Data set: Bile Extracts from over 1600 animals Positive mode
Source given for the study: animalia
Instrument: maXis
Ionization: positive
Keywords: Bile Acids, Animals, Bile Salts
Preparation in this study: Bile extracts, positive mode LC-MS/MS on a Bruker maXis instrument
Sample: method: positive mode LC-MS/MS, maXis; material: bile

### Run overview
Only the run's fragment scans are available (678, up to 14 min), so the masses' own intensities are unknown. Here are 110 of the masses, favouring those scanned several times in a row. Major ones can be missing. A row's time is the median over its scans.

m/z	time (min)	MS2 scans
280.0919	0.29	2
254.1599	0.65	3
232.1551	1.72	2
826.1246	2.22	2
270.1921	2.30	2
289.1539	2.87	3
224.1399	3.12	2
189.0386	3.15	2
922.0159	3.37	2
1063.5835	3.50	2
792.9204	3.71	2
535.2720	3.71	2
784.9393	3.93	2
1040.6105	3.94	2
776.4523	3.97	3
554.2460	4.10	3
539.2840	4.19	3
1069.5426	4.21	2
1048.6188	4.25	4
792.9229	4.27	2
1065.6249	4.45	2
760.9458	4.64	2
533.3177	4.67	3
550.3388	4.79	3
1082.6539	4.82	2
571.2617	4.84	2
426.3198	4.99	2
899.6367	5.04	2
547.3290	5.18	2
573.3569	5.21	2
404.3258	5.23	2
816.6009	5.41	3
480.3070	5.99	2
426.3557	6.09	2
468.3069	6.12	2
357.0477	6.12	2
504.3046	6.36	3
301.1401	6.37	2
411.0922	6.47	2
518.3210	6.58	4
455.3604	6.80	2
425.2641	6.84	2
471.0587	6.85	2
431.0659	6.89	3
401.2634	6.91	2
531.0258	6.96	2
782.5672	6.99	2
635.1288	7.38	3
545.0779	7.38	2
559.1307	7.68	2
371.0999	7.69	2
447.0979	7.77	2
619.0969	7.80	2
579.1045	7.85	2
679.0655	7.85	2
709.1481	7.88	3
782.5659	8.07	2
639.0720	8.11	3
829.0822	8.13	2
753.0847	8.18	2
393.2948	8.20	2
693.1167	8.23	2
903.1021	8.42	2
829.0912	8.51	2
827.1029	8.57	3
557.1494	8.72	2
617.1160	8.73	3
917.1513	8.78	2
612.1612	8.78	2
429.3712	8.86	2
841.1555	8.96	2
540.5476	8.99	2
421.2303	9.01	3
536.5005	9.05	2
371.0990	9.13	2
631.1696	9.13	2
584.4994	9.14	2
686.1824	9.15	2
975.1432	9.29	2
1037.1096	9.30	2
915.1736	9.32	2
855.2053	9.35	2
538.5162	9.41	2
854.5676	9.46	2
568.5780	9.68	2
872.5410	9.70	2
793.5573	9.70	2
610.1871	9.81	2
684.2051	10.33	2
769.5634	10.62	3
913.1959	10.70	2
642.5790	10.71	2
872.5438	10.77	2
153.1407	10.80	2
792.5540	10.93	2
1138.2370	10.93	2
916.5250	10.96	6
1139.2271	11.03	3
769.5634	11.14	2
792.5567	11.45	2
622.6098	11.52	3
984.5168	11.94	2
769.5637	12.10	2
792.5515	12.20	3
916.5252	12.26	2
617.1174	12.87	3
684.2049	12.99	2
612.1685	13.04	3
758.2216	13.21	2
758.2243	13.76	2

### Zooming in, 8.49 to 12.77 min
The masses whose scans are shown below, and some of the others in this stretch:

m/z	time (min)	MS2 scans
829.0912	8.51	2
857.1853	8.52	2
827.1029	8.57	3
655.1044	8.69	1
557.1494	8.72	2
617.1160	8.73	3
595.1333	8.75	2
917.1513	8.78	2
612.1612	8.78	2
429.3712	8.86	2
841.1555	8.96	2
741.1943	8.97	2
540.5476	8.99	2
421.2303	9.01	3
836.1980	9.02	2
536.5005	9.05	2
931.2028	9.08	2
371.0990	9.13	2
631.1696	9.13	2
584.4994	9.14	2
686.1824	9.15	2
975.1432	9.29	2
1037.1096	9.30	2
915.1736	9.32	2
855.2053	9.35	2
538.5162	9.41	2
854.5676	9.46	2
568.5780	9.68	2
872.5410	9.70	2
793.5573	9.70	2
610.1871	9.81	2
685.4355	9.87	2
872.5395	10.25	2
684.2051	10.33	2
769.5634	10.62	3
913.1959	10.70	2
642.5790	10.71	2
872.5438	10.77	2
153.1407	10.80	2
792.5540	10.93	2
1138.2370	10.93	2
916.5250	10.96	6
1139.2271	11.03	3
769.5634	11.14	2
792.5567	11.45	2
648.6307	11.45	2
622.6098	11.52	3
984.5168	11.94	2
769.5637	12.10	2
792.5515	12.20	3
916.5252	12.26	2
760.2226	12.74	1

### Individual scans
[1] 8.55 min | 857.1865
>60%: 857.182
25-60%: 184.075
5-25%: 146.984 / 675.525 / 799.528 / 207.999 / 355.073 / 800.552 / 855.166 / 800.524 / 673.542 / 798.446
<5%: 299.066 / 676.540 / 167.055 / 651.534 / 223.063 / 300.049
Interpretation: Likely siloxane background ion. This scan alone may not settle the call. (p = 0.92)

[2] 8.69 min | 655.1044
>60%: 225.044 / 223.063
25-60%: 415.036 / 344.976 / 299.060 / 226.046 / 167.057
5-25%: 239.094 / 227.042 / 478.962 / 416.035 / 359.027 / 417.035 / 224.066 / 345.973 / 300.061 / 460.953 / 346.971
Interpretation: Likely siloxane background ion. (p = 0.95)

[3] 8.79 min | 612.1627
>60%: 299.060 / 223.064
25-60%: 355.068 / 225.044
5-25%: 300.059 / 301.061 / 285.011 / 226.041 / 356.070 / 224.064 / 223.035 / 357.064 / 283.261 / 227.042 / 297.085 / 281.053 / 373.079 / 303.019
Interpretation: Likely siloxane background ion. (p = 0.95)

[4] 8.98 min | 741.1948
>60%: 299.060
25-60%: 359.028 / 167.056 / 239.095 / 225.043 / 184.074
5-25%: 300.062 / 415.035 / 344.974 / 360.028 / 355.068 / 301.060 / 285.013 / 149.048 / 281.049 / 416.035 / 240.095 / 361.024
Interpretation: Likely siloxane background ion. (p = 0.95)

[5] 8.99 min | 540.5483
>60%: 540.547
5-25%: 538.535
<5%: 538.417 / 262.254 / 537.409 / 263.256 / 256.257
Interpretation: Likely inorganic or metal-containing ion. This scan alone may not settle the call. (p = 0.73)

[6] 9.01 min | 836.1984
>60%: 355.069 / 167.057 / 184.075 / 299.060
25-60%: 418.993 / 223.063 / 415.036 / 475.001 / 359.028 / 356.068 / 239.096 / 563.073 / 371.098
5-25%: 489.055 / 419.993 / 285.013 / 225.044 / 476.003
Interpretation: Likely siloxane background ion. (p = 0.95)

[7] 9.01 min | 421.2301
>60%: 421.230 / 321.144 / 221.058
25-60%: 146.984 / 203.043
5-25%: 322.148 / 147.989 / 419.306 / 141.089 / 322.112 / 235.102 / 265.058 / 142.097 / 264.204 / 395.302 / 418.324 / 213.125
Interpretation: C18H39NaO7P+; most likely C18H39O7P as [M+Na]+. No structure assigned.

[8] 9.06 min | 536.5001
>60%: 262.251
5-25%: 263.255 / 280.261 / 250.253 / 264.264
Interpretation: C34H66NO3+; most likely C34H65NO3 as [M+H]+. No structure assigned. (p = 0.99). Class: Sphingolipids.
Assigned peaks: 250.253 = C17H32N+ | 262.251 = C18H32N+

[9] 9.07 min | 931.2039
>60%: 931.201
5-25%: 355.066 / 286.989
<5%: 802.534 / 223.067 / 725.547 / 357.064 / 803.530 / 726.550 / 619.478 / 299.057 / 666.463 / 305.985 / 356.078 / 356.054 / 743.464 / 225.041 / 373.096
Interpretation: Likely siloxane background ion. This scan alone may not settle the call. (p = 0.93)

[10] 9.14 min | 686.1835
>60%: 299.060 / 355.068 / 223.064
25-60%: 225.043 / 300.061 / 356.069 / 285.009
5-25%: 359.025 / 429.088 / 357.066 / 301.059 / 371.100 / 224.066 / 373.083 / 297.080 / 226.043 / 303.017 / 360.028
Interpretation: Likely siloxane background ion. (p = 0.95)

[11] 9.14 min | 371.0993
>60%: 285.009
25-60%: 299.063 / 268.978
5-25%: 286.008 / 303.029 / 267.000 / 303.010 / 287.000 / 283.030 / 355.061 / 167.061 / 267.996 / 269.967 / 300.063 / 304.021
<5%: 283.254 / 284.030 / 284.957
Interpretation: Likely siloxane background ion. (p = 0.95)

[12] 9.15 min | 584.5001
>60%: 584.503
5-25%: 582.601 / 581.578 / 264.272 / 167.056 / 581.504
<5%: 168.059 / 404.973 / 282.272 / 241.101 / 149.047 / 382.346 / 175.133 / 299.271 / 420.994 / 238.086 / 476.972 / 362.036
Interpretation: Ion formula probably C38H66NO3+. This scan alone may not settle the call.

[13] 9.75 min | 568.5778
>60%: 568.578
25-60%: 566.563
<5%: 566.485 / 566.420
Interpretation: Likely inorganic or metal-containing ion. This scan alone may not settle the call. (p = 0.77)

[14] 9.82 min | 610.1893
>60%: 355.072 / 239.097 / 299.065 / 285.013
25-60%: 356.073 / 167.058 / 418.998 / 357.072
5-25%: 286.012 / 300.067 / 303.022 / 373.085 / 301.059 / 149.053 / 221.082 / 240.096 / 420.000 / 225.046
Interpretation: Likely siloxane background ion. (p = 0.95)

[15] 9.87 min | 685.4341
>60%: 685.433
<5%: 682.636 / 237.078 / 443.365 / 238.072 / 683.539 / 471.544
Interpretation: Ion formula probably C42H63NaO4P+. This ion alone may not settle the call.

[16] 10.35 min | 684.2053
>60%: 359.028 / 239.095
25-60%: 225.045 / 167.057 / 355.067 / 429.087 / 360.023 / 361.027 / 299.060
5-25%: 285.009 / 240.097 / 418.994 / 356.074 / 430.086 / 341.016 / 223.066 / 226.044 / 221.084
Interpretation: Likely siloxane background ion. (p = 0.95)

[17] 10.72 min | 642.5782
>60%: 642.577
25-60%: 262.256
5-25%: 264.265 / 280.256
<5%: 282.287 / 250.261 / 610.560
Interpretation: Tentatively the lipid Cer 42:5;O2 (C42H75NO3, [M+H]+). This scan alone may not settle the call. (p = 0.68).
Assigned peaks: 262.256 = C18H32N+ | 610.560 = C41H72NO2+ loss of CH4O | 642.577 = C42H76NO3+ precursor

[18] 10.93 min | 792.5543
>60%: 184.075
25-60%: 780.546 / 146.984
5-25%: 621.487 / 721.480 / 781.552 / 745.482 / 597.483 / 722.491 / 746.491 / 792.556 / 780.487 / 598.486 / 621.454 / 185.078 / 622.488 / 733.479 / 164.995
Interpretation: Ion formula probably C45H79NO8P+.
Assigned peaks: 146.984 = C4H4O4P+ | 164.995 = C4H6O5P+ | 621.454 = C33H66O8P+ | 721.480 = C41H70O8P+ loss of C4H9N | 722.491 = C44H69NO5P+ | 733.479 = C42H70O8P+ loss of C3H9N

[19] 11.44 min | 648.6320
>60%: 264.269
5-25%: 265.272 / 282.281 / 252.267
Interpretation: Tentatively the lipid Cer 42:2;O2 (C42H81NO3, [M+H]+). (p = 0.61).
Assigned peaks: 252.267 = C17H34N+ | 264.269 = C18H34N+ | 282.281 = C18H36NO+

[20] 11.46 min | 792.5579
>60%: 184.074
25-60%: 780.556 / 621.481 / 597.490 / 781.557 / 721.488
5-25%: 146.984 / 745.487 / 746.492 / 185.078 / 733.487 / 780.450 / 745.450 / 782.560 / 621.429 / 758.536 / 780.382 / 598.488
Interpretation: Ion formula probably C45H79NO8P+.
Assigned peaks: 146.984 = C4H4O4P+ | 184.074 = C5H15NO4P+ | 621.429 = C36H62O6P+ | 721.488 = C41H70O8P+ loss of C4H9N | 733.487 = C42H70O8P+ loss of C3H9N

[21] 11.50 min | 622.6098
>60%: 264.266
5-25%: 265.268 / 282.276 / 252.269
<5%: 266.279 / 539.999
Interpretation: Ion formula probably C40H80NO3+. This scan alone may not settle the call.

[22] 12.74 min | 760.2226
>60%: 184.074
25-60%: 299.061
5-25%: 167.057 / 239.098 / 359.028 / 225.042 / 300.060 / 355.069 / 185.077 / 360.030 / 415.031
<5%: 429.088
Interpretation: Likely siloxane background ion. (p = 0.95)

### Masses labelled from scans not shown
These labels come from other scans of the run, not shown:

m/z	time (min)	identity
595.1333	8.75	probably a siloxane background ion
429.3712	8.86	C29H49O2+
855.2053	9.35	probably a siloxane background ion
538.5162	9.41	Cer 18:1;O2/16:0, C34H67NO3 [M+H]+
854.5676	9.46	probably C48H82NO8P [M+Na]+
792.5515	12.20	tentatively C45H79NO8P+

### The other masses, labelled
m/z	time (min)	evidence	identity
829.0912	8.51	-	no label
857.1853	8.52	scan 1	probably a siloxane background ion
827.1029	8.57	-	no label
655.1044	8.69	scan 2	probably a siloxane background ion
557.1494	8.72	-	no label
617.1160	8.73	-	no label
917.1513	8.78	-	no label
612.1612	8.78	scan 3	probably a siloxane background ion
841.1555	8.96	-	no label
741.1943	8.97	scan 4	probably a siloxane background ion
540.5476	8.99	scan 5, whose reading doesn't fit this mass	no label
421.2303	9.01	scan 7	probably C18H39O7P [M+Na]+
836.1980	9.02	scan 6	probably a siloxane background ion
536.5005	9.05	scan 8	probably C34H65NO3 [M+H]+
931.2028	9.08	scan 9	probably a siloxane background ion
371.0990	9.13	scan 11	probably a siloxane background ion
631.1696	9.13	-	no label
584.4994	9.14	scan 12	tentatively C38H66NO3+
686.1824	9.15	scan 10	probably a siloxane background ion
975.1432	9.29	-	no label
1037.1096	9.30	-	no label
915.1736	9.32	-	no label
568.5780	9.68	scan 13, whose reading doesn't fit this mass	no label
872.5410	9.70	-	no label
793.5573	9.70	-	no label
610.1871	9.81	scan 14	probably a siloxane background ion
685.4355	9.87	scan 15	tentatively C42H63NaO4P+
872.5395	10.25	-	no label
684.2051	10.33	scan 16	probably a siloxane background ion
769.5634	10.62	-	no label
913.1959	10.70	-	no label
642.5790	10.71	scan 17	tentatively Cer 42:5;O2, C42H75NO3 [M+H]+
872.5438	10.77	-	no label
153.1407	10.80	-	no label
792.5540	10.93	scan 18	tentatively C45H79NO8P+
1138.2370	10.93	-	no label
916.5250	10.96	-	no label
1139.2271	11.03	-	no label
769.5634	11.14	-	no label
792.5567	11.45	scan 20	tentatively C45H79NO8P+
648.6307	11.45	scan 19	tentatively Cer 42:2;O2, C42H81NO3 [M+H]+
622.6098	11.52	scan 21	tentatively C40H80NO3+
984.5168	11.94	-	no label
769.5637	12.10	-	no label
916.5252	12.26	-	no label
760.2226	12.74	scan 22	probably a siloxane background ion